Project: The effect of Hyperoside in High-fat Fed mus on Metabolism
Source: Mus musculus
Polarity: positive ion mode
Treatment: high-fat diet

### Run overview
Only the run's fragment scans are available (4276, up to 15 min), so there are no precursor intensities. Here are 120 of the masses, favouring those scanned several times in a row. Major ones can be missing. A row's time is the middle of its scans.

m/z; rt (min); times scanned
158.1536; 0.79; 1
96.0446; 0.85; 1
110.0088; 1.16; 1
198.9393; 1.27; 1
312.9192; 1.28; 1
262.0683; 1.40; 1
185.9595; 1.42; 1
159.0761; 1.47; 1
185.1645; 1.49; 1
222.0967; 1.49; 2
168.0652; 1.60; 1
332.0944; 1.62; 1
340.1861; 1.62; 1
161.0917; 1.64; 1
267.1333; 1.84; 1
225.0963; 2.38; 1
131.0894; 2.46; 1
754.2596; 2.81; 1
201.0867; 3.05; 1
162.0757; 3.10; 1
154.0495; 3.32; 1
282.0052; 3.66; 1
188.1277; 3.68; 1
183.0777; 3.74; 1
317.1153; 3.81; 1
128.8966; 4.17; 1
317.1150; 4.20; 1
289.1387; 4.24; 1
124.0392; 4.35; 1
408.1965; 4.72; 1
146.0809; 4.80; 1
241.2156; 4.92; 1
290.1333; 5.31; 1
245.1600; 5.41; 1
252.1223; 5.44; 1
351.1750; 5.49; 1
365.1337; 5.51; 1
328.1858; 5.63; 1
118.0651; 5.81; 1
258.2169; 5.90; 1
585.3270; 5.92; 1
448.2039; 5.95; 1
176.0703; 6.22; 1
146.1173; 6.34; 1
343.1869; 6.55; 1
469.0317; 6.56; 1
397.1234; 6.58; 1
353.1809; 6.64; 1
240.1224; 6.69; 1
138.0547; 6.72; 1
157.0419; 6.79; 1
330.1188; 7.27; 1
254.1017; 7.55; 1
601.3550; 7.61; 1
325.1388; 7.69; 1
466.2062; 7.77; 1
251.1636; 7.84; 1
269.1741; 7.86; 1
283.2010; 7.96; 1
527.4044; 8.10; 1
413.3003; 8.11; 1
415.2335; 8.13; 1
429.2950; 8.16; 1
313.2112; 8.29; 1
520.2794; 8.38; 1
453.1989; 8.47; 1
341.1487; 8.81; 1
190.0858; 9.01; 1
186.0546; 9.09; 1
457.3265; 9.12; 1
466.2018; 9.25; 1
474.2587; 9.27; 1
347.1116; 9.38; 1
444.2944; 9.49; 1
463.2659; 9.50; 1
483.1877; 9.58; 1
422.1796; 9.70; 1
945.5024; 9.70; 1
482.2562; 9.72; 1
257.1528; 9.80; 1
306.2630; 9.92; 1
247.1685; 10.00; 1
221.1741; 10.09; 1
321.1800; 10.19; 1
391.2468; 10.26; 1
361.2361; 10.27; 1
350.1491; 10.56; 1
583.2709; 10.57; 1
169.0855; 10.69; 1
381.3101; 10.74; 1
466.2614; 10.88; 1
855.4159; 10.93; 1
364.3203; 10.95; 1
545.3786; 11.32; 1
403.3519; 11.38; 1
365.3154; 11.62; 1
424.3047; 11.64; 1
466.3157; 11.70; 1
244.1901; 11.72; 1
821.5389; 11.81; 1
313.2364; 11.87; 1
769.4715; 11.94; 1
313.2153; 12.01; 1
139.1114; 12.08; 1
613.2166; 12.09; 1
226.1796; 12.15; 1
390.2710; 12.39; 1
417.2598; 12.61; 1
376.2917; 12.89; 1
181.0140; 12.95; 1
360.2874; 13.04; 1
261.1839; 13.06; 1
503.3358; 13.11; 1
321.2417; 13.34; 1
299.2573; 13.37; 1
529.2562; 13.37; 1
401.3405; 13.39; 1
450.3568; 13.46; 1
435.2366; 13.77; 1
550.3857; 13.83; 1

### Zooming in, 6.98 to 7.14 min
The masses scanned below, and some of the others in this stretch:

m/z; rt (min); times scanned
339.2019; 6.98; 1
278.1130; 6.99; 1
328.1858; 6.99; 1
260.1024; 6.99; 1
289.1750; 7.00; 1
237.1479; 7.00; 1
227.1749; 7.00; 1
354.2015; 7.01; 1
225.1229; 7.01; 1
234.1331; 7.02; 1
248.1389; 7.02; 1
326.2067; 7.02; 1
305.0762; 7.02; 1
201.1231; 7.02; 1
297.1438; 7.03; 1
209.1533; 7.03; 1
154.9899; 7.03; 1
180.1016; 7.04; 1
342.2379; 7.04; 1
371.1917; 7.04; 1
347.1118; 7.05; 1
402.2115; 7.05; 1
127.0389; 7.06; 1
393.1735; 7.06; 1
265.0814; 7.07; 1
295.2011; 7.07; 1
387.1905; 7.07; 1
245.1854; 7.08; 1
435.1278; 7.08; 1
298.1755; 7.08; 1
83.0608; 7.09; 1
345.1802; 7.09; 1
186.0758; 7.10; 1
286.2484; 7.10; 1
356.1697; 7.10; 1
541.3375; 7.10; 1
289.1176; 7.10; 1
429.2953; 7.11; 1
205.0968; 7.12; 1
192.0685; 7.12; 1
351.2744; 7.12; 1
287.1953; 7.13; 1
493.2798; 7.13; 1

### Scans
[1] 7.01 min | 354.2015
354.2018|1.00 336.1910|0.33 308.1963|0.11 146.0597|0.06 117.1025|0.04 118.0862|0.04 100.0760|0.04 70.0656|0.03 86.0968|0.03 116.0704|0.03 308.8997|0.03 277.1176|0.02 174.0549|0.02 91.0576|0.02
The ion is C17H28N3O5+.
Peak formulas, by exact mass: m/z 354.2018 C17H28N3O5+ (precursor) | m/z 336.1910 C17H26N3O4+ (loss of H2O) | m/z 308.1963 C16H26N3O3+ (loss of CH2O2) | m/z 277.1176 C14H17N2O4+ | m/z 174.0549 C10H8NO2+ | m/z 146.0597 C9H8NO+ | m/z 118.0862 C5H12NO2+ | m/z 117.1025 C5H13N2O+ | m/z 116.0704 C5H10NO2+ | m/z 100.0760 C5H10NO+ | m/z 86.0968 C5H12N+ | m/z 70.0656 C4H8N+

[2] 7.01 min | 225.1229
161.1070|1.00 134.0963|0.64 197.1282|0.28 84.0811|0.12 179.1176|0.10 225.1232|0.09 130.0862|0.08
Tentatively 2-amino-6-(2-formylpyrrol-1-yl)hexanoic acid, NC(CCCCn1cccc1C=O)C(=O)O (C11H16N2O3, [M+H]+). Likely class: Carboxylic acids and derivatives.
Peak formulas, by exact mass: m/z 225.1232 C11H17N2O3+ (precursor) | m/z 197.1282 C10H17N2O2+ (loss of CO) | m/z 179.1176 C10H15N2O+ (loss of CH2O2) | m/z 161.1070 C10H13N2+ (loss of CH2O2 + H2O) | m/z 134.0963 C9H12N+ (loss of C2H5NO3) | m/z 130.0862 C6H12NO2+ (loss of C5H5NO) | m/z 84.0811 C5H10N+
Possible structures for C11H16N2O3 [M+H]+ (probability): 0.53 2-amino-6-(2-formylpyrrol-1-yl)hexanoic acid, NC(CCCCn1cccc1C=O)C(=O)O | 0.47 not listed

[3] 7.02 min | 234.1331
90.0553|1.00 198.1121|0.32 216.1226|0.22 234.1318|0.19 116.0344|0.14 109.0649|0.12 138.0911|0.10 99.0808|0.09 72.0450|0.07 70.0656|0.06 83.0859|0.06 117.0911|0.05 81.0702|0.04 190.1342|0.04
Ion C10H20NO5+, likely [M+H]+ of C10H19NO5; structure open.
Peak formulas, by exact mass: m/z 234.1318 C10H20NO5+ (precursor) | m/z 216.1226 C10H18NO4+ (loss of H2O) | m/z 198.1121 C10H16NO3+ (loss of 2 H2O) | m/z 138.0911 C8H12NO+ | m/z 117.0911 C6H13O2+ | m/z 116.0344 C4H6NO3+ | m/z 109.0649 C7H9O+ | m/z 99.0808 C6H11O+ | m/z 90.0553 C3H8NO2+ | m/z 83.0859 C6H11+ | m/z 81.0702 C6H9+ | m/z 72.0450 C3H6NO+ | m/z 70.0656 C4H8N+
Possible structures for C10H19NO5 [M+H]+ (probability): 0.20 CC(O)C(C)(C)C(O)C(=O)NCCC(=O)O | 0.10 CCC(C)(CO)C(O)C(=O)NCCC(=O)O (in silico) | 0.03 CC(C)(CCO)C(O)C(=O)NCCC(=O)O | 0.67 not listed

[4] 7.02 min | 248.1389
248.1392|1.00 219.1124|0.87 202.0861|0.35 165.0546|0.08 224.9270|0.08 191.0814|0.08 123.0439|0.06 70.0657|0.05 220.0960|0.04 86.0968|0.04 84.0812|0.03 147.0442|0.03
Best ion formula, uncertain: C13H18N3O2+.
Peak formulas, by exact mass: m/z 248.1392 C13H18N3O2+ (precursor) | m/z 219.1124 C12H15N2O2+ (loss of CH3N) | m/z 202.0861 C12H12NO2+ (loss of CH6N2) | m/z 191.0814 C10H11N2O2+ (loss of C3H7N) | m/z 123.0439 C7H7O2+ | m/z 86.0968 C5H12N+ | m/z 70.0657 C4H8N+

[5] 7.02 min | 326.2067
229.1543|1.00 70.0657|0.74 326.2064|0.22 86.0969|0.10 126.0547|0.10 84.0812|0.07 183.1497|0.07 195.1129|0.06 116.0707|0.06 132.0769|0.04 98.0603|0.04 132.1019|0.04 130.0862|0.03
Ion C16H28N3O4+, likely [M+H]+ of C16H27N3O4; structure open.
Peak formulas, by exact mass: m/z 326.2064 C16H28N3O4+ (precursor) | m/z 229.1543 C11H21N2O3+ (loss of C5H7NO) | m/z 195.1129 C10H15N2O2+ | m/z 183.1497 C10H19N2O+ | m/z 132.0769 C4H10N3O2+ | m/z 126.0547 C6H8NO2+ | m/z 116.0707 C5H10NO2+ | m/z 86.0969 C5H12N+ | m/z 84.0812 C5H10N+ | m/z 70.0657 C4H8N+
Possible structures for C16H27N3O4 [M+H]+ (probability): 0.15 Pro-Ile-Pro, CCC(C)C(NC(=O)C1CCCN1)C(=O)N1CCCC1C(=O)O | 0.08 Ile-Pro-Pro, CCC(C)C(N)C(=O)N1CCCC1C(=O)N1CCCC1C(=O)O | 0.07 Pro-Leu-Pro, CC(C)CC(NC(=O)C1CCCN1)C(=O)N1CCCC1C(=O)O | 0.70 not listed

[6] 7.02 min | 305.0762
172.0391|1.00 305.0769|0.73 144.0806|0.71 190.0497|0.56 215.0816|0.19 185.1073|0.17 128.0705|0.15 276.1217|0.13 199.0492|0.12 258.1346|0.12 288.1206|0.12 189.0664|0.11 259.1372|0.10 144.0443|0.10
Best ion formula, uncertain: C14H13N2O6+. The call may need more than this one scan.
Peak formulas, by exact mass: m/z 305.0769 C14H13N2O6+ (precursor) | m/z 215.0816 C12H11N2O2+ (loss of C2H2O4) | m/z 199.0492 C11H7N2O2+ | m/z 190.0497 C10H8NO3+ | m/z 189.0664 C10H9N2O2+ | m/z 172.0391 C10H6NO2+ | m/z 144.0806 C10H10N+ | m/z 144.0443 C9H6NO+

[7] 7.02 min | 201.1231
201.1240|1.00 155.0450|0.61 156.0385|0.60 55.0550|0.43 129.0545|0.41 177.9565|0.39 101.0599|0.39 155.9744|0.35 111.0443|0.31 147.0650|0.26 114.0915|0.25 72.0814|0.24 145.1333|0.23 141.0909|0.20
Best ion formula, uncertain: C9H17N2O3+. The call may need more than this one scan.

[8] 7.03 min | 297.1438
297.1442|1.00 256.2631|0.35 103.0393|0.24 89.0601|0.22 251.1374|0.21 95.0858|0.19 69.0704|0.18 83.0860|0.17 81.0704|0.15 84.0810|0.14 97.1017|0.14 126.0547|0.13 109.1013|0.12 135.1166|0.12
Best ion formula, uncertain: C14H21N2O5+. The call may need more than this one scan.
Peak formulas, by exact mass: m/z 297.1442 C14H21N2O5+ (precursor) | m/z 135.1166 C10H15+ | m/z 126.0547 C6H8NO2+ | m/z 109.1013 C8H13+ | m/z 103.0393 C4H7O3+ | m/z 97.1017 C7H13+ | m/z 95.0858 C7H11+ | m/z 89.0601 C4H9O2+ | m/z 84.0810 C5H10N+ | m/z 83.0860 C6H11+ | m/z 81.0704 C6H9+ | m/z 69.0704 C5H9+
Possible structures for C14H20N2O5 [M+H]+ (probability): 0.07 CC(=O)NC(CCCCn1cc(O)c(=O)cc1C)C(=O)O (in silico) | 0.05 CC(=O)NC(CCCCn1ccc(=O)c(O)c1C)C(=O)O (in silico) | 0.88 not listed

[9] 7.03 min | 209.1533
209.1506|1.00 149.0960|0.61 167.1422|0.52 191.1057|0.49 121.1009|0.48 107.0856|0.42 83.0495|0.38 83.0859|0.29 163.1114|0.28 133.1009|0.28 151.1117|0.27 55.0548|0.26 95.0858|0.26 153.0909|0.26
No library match. No confident formula. Losses from the precursor: C2H2O to 167.1422, C2H6O to 163.1114, C4H8 to 153.0909. Low-mass fragments fit 163.1114 C11H15O+, 153.0909 C9H13O2+, 151.1117 C10H15O+, 149.0960 C10H13O+, 133.1009 C10H13+, 121.1009 C9H13+, 107.0856 C8H11+, 95.0858 C7H11+, 83.0859 C6H11+, 83.0495 C5H7O+.

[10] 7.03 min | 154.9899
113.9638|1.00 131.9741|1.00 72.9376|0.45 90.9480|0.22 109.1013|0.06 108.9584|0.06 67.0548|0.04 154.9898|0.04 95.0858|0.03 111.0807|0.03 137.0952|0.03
Likely inorganic or metal-containing ion.

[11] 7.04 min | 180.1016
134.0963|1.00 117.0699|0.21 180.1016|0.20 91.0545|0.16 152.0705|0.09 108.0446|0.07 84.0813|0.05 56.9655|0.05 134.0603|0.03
[M+H]+ of C10H13NO2, probably Homophenylalanine, NC(CCc1ccccc1)C(=O)O. Likely class: Carboxylic acids and derivatives.
Peak formulas, by exact mass: m/z 180.1016 C10H14NO2+ (precursor) | m/z 152.0705 C8H10NO2+ (loss of C2H4) | m/z 134.0963 C9H12N+ (loss of CH2O2) | m/z 117.0699 C9H9+ (loss of CH5NO2) | m/z 108.0446 C6H6NO+ (loss of C4H8O) | m/z 91.0545 C7H7+ benzyl/tropylium | m/z 84.0813 C5H10N+ (loss of C5H4O2)
Possible structures for C10H13NO2 [M+H]+ (probability): 0.79 Homophenylalanine, NC(CCc1ccccc1)C(=O)O | 0.21 not listed

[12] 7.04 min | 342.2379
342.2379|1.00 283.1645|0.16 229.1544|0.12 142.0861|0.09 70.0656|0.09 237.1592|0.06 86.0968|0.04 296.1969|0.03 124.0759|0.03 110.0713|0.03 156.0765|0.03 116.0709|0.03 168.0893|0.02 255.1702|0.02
Ion C17H32N3O4+, likely [M+H]+ of C17H31N3O4; structure open.
Peak formulas, by exact mass: m/z 342.2379 C17H32N3O4+ (precursor) | m/z 296.1969 C15H26N3O3+ (loss of C2H6O) | m/z 283.1645 C14H23N2O4+ (loss of C3H9N) | m/z 255.1702 C13H23N2O3+ (loss of C4H9NO) | m/z 237.1592 C13H21N2O2+ | m/z 229.1544 C11H21N2O3+ | m/z 168.0893 C8H12N2O2+• | m/z 156.0765 C6H10N3O2+ | m/z 142.0861 C7H12NO2+ | m/z 124.0759 C7H10NO+ | m/z 116.0709 C5H10NO2+ | m/z 110.0713 C5H8N3+ | m/z 86.0968 C5H12N+ | m/z 70.0656 C4H8N+

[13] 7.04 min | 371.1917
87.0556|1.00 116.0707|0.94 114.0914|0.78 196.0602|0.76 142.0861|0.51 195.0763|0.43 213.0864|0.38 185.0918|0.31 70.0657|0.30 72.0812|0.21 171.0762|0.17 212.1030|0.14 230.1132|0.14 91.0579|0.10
Ion C16H27N4O6+, likely [M+H]+ of C16H26N4O6; structure open.
Peak formulas, by exact mass: m/z 230.1132 C9H16N3O4+ | m/z 213.0864 C9H13N2O4+ | m/z 212.1030 C9H14N3O3+ | m/z 196.0602 C9H10NO4+ | m/z 195.0763 C9H11N2O3+ | m/z 185.0918 C8H13N2O3+ | m/z 171.0762 C7H11N2O3+ | m/z 142.0861 C7H12NO2+ | m/z 116.0707 C5H10NO2+ | m/z 114.0914 C6H12NO+ | m/z 87.0556 C3H7N2O+ | m/z 72.0812 C4H10N+ | m/z 70.0657 C4H8N+
Possible structures for C16H26N4O6 [M+H]+ (probability): 0.10 CC(=O)NC(C(=O)NC(CC(N)=O)C(=O)N1CCCC1C(=O)O)C(C)C (in silico) | 0.90 not listed

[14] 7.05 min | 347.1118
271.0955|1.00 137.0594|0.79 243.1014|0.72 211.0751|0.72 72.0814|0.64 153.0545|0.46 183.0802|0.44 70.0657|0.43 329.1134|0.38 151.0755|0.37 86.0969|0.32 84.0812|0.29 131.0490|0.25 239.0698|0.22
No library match. No confident formula. Low-mass fragments fit 153.0545 C8H9O3+, 151.0755 C9H11O2+, 86.0969 C5H12N+, 84.0812 C5H10N+.

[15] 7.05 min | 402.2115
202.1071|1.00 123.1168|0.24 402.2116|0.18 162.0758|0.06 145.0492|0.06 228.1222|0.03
Ion C19H32NO8+, likely [M+H]+ of C19H31NO8; structure open. Likely class: Carboxylic acids and derivatives.
Peak formulas, by exact mass: m/z 402.2116 C19H32NO8+ (precursor) | m/z 202.1071 C9H16NO4+ | m/z 162.0758 C6H12NO4+ | m/z 145.0492 C6H9O4+ | m/z 123.1168 C9H15+
Possible structures for C19H31NO8 [M+H]+ (probability): 0.22 CC1(C)CC(OC(=O)CCC(=O)O)CC(C)(C)N1CCOC(=O)CCC(=O)O (in silico) | 0.78 not listed

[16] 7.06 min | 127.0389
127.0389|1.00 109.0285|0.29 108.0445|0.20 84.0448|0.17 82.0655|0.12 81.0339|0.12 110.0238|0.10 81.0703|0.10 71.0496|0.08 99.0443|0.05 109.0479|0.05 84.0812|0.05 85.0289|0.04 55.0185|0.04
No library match. No confident formula. Losses from the precursor: H2O to 109.0285, CO to 99.0443, C2H2O to 85.0289, CH2O2 to 81.0339. Low-mass fragments fit 109.0285 C6H5O2+, 99.0443 C5H7O2+, 81.0339 C5H5O+.

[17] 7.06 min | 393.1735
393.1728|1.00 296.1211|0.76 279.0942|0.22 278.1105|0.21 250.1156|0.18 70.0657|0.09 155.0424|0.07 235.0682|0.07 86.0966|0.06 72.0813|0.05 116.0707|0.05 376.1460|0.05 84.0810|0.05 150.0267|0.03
Elutes with scan 13, and together they fit one molecule, C16H26N4O6, as [M+H]+ there and [M+Na]+ here. So this ion is probably C16H26N4NaO6+.
Peak formulas, by exact mass: m/z 393.1728 C16H26N4NaO6+ (precursor) | m/z 296.1211 C11H19N3NaO5+ (loss of C5H7NO) | m/z 279.0942 C11H16N2NaO5+ | m/z 278.1105 C11H17N3NaO4+ | m/z 250.1156 C10H17N3NaO3+ | m/z 155.0424 C4H8N2NaO3+ | m/z 116.0707 C5H10NO2+ | m/z 86.0966 C5H12N+ | m/z 84.0810 C5H10N+ | m/z 72.0813 C4H10N+ | m/z 70.0657 C4H8N+

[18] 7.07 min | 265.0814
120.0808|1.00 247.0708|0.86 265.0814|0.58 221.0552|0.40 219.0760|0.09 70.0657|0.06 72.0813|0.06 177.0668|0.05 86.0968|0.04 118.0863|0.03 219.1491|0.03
The ion is C12H13N2O5+.
Peak formulas, by exact mass: m/z 265.0814 C12H13N2O5+ (precursor) | m/z 247.0708 C12H11N2O4+ (loss of H2O) | m/z 221.0552 C10H9N2O4+ (loss of C2H4O) | m/z 219.0760 C11H11N2O3+ (loss of CH2O2) | m/z 177.0668 C9H9N2O2+ (loss of C3H4O3) | m/z 120.0808 C8H10N+ | m/z 70.0657 C4H8N+

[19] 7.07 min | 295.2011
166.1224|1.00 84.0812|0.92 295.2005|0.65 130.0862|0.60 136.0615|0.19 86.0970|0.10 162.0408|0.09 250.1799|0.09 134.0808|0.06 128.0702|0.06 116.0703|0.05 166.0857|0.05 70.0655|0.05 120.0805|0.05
Best ion formula, uncertain: C16H27N2O3+.
Peak formulas, by exact mass: m/z 295.2005 C16H27N2O3+ (precursor) | m/z 250.1799 C15H24NO2+ (loss of CH3NO) | m/z 166.1224 C10H16NO+ | m/z 166.0857 C9H12NO2+ | m/z 134.0808 C5H12NO3+ | m/z 130.0862 C6H12NO2+ | m/z 128.0702 C6H10NO2+ | m/z 120.0805 C8H10N+ | m/z 116.0703 C5H10NO2+ | m/z 86.0970 C5H12N+ | m/z 84.0812 C5H10N+ | m/z 70.0655 C4H8N+

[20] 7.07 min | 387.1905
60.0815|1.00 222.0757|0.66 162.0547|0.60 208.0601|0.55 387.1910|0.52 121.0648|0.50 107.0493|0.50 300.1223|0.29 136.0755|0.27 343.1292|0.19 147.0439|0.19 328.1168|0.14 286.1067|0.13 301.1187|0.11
Ion C21H27N2O5+, likely [M]+ of C21H27N2O5; structure open. Likely class: Carboxylic acids and derivatives.
Peak formulas, by exact mass: m/z 387.1910 C21H27N2O5+ (precursor) | m/z 343.1292 C18H19N2O5+ (loss of C3H8) | m/z 301.1187 C16H17N2O4+ (loss of C5H10O) | m/z 300.1223 C17H18NO4+ (loss of C4H9NO) | m/z 286.1067 C16H16NO4+ | m/z 222.0757 C11H12NO4+ | m/z 208.0601 C10H10NO4+ | m/z 162.0547 C9H8NO2+ | m/z 147.0439 C9H7O2+ | m/z 136.0755 C8H10NO+ | m/z 121.0648 C8H9O+ | m/z 107.0493 C7H7O+ | m/z 60.0815 C3H10N+
Possible structures for C21H27N2O5 [M]+ (probability): 0.22 C[N+](C)(C)C(Cc1ccc(O)cc1)C(=O)NC(Cc1ccc(O)cc1)C(=O)O (in silico) | 0.78 not listed

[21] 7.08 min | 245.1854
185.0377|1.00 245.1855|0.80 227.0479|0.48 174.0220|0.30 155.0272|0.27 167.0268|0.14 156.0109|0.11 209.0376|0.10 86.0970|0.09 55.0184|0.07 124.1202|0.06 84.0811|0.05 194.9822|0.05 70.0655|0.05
Best ion formula, uncertain: C12H25N2O3+. This ion alone may not settle the call. Some main peaks are unassigned, so the spectrum may be mixed.

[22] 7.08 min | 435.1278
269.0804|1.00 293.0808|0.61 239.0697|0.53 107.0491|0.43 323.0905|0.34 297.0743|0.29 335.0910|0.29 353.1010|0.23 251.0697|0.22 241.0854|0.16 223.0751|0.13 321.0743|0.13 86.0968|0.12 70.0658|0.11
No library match. No confident formula. Low-mass fragments fit 107.0491 C7H7O+, 86.0968 C5H12N+.

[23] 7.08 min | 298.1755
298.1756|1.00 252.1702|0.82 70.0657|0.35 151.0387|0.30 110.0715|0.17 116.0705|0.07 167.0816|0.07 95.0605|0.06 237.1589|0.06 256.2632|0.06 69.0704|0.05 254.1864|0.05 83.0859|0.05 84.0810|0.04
Ion C14H24N3O4+, likely [M+H]+ of C14H23N3O4; structure open. Likely class: Carboxylic acids and derivatives.
Peak formulas, by exact mass: m/z 298.1756 C14H24N3O4+ (precursor) | m/z 254.1864 C13H24N3O2+ (loss of CO2) | m/z 252.1702 C13H22N3O2+ (loss of CH2O2) | m/z 237.1589 C13H21N2O2+ (loss of CH3NO2) | m/z 167.0816 C8H11N2O2+ | m/z 151.0387 C8H7O3+ | m/z 116.0705 C5H10NO2+ | m/z 110.0715 C5H8N3+ | m/z 95.0605 C5H7N2+ | m/z 84.0810 C5H10N+ | m/z 83.0859 C6H11+ | m/z 70.0657 C4H8N+ | m/z 69.0704 C5H9+

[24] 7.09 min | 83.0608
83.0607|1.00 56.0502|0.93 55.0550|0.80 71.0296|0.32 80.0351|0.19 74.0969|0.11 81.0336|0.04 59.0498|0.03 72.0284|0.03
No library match. No confident formula. Losses from the precursor: HCN to 56.0502.

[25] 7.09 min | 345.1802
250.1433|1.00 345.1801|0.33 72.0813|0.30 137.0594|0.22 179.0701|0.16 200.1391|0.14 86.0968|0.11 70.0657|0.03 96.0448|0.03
Best ion formula, uncertain: C19H25N2O4+.
Peak formulas, by exact mass: m/z 345.1801 C19H25N2O4+ (precursor) | m/z 250.1433 C14H20NO3+ (loss of C5H5NO) | m/z 179.0701 C10H11O3+ | m/z 137.0594 C8H9O2+ | m/z 86.0968 C5H12N+ | m/z 72.0813 C4H10N+

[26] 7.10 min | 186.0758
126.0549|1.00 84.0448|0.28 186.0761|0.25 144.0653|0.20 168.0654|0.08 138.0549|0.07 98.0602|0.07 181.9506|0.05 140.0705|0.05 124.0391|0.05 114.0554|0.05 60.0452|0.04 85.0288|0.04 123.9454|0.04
The ion is C8H12NO4+.
Peak formulas, by exact mass: m/z 186.0761 C8H12NO4+ (precursor) | m/z 168.0654 C8H10NO3+ (loss of H2O) | m/z 144.0653 C6H10NO3+ (loss of C2H2O) | m/z 140.0705 C7H10NO2+ (loss of CH2O2) | m/z 138.0549 C7H8NO2+ (loss of CH4O2) | m/z 126.0549 C6H8NO2+ (loss of C2H4O2) | m/z 124.0391 C6H6NO2+ (loss of C2H6O2) | m/z 114.0554 C5H8NO2+ (loss of C3H4O2) | m/z 98.0602 C5H8NO+ (loss of C3H4O3) | m/z 85.0288 C4H5O2+ | m/z 84.0448 C4H6NO+ | m/z 60.0452 C2H6NO+
Possible structures (probability): 0.06 CC(=O)NC1C2OCC(O2)C(O)C1O as [M+H-H2O]+ | 0.05 N-acetylglucosamine, CC(=O)NC1C(O)OC(CO)C(O)C1O as [M+H-2H2O]+ | 0.03 CC(=O)NC1=CC(O)C(CO)OC1O as [M+H-H2O]+ | 0.86 not listed

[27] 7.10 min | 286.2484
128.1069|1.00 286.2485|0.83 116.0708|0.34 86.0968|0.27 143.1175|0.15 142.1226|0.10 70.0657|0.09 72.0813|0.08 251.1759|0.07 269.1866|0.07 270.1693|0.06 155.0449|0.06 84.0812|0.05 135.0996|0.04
Ion C15H32N3O2+, likely [M+H]+ of C15H31N3O2; structure open.
Peak formulas, by exact mass: m/z 286.2485 C15H32N3O2+ (precursor) | m/z 143.1175 C7H15N2O+ | m/z 142.1226 C8H16NO+ | m/z 128.1069 C7H14NO+ | m/z 116.0708 C5H10NO2+ | m/z 86.0968 C5H12N+ | m/z 84.0812 C5H10N+ | m/z 72.0813 C4H10N+ | m/z 70.0657 C4H8N+
Possible structures for C15H31N3O2 [M+H]+ (probability): 0.09 CCCC(=O)NCCCCNCCCNC(=O)CCC (in silico) | 0.06 CC(C)C(=O)NCCCCNCCCNC(=O)C(C)C (in silico) | 0.85 not listed

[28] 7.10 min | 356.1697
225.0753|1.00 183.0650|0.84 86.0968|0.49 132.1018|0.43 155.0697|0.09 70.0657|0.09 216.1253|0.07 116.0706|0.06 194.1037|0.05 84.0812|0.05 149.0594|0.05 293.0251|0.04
Best ion formula, uncertain: C17H26NO7+.
Peak formulas, by exact mass: m/z 225.0753 C11H13O5+ | m/z 183.0650 C9H11O4+ | m/z 155.0697 C8H11O3+ | m/z 149.0594 C9H9O2+ | m/z 132.1018 C6H14NO2+ | m/z 116.0706 C5H10NO2+ | m/z 86.0968 C5H12N+ | m/z 84.0812 C5H10N+ | m/z 70.0657 C4H8N+

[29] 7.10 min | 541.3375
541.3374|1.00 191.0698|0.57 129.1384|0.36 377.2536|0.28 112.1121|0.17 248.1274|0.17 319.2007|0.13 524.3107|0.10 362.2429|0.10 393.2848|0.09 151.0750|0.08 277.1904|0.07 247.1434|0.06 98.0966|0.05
Ion C30H45N4O5+, likely [M+H]+ of C30H44N4O5; structure open.
Peak formulas, by exact mass: m/z 541.3374 C30H45N4O5+ (precursor) | m/z 524.3107 C30H42N3O5+ (loss of NH3) | m/z 393.2848 C21H37N4O3+ | m/z 377.2536 C20H33N4O3+ | m/z 362.2429 C20H32N3O3+ | m/z 319.2007 C18H27N2O3+ | m/z 277.1904 C16H25N2O2+ | m/z 248.1274 C14H18NO3+ | m/z 247.1434 C14H19N2O2+ | m/z 191.0698 C11H11O3+ | m/z 151.0750 C9H11O2+ | m/z 129.1384 C7H17N2+ | m/z 112.1121 C7H14N+ | m/z 98.0966 C6H12N+

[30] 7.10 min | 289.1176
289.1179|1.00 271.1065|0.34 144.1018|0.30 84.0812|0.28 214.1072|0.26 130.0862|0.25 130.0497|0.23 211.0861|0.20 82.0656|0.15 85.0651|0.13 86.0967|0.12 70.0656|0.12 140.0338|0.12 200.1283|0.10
Ion C15H17N2O4+, likely [M+H]+ of C15H16N2O4; structure open.
Peak formulas, by exact mass: m/z 289.1179 C15H17N2O4+ (precursor) | m/z 211.0861 C13H11N2O+ (loss of C2H6O3) | m/z 140.0338 C6H6NO3+ | m/z 130.0862 C6H12NO2+ | m/z 130.0497 C5H8NO3+ | m/z 86.0967 C5H12N+ | m/z 85.0651 C5H9O+ | m/z 84.0812 C5H10N+ | m/z 82.0656 C5H8N+ | m/z 70.0656 C4H8N+
Possible structures for C15H16N2O4 [M+H]+ (probability): 0.34 Apaziquone, Cn1c(C=CCO)c(CO)c2c1C(=O)C=C(N1CC1)C2=O | 0.66 not listed

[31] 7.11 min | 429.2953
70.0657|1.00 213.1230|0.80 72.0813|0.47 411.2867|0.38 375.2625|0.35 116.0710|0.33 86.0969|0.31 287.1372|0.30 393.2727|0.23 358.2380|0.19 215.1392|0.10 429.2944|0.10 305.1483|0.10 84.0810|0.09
Best ion formula, uncertain: C22H41N2O6+.
Peak formulas, by exact mass: m/z 429.2944 C22H41N2O6+ (precursor) | m/z 358.2380 C22H32NO3+ | m/z 287.1372 C13H21NO6+• | m/z 215.1392 C10H19N2O3+ | m/z 213.1230 C10H17N2O3+ | m/z 116.0710 C5H10NO2+ | m/z 86.0969 C5H12N+ | m/z 84.0810 C5H10N+ | m/z 72.0813 C4H10N+ | m/z 70.0657 C4H8N+

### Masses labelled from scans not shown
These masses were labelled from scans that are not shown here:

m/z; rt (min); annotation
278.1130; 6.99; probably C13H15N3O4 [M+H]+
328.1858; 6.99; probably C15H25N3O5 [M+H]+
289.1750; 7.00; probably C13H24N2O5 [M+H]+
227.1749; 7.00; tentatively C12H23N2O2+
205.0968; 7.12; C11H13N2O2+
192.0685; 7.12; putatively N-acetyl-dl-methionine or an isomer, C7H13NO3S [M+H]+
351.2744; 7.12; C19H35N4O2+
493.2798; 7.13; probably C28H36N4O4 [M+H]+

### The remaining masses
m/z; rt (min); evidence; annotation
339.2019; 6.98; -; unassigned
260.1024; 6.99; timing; probably [M+H-H2O]+ of the molecule that gives 278.1130 (C13H15N3O4)
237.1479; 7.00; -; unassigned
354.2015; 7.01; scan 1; C17H28N3O5+
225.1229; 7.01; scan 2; tentatively 2-amino-6-(2-formylpyrrol-1-yl)hexanoic acid, C11H16N2O3 [M+H]+
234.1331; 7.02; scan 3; probably C10H19NO5 [M+H]+
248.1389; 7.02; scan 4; tentatively C13H18N3O2+
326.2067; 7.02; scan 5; probably C16H27N3O4 [M+H]+
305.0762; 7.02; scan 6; tentatively C14H13N2O6+
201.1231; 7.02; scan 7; tentatively C9H17N2O3+
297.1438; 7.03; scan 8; tentatively C14H21N2O5+
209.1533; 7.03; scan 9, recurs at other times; unassigned (perhaps background, or a peak's tail)
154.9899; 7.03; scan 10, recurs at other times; probably an inorganic or metal-containing ion (perhaps background, or a peak's tail)
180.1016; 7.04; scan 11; likely Homophenylalanine, C10H13NO2 [M+H]+
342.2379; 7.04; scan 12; probably C17H31N3O4 [M+H]+
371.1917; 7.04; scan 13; probably C16H26N4O6 [M+H]+
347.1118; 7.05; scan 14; unassigned
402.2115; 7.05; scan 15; probably C19H31NO8 [M+H]+
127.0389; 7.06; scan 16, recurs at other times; unassigned (perhaps background, or a peak's tail)
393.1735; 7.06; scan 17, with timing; probably [M+Na]+ of the molecule that gives 371.1917 (C16H26N4O6)
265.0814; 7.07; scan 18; C12H13N2O5+
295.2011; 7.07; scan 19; tentatively C16H27N2O3+
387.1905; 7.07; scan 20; probably C21H27N2O5 [M]+
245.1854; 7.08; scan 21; tentatively C12H25N2O3+ (the spectrum may be mixed)
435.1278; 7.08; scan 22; unassigned
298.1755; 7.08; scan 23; probably C14H23N3O4 [M+H]+
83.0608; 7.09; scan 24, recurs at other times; unassigned (perhaps background, or a peak's tail)
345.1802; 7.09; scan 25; tentatively C19H25N2O4+
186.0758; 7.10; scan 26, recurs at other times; C8H12NO4+ (perhaps background, or a peak's tail)
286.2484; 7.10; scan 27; probably C15H31N3O2 [M+H]+
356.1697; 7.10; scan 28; tentatively C17H26NO7+
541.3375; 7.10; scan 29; probably C30H44N4O5 [M+H]+
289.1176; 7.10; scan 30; probably C15H16N2O4 [M+H]+
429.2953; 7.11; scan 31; tentatively C22H41N2O6+
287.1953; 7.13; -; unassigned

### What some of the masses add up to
- At 6.99 min, 2 masses probably come from one molecule, C13H15N3O4: 278.1130 [M+H]+ and 260.1024 [M+H-H2O]+.
- At 7.04 min, 2 masses probably come from one molecule, C16H26N4O6: 371.1917 [M+H]+ and 393.1735 [M+Na]+.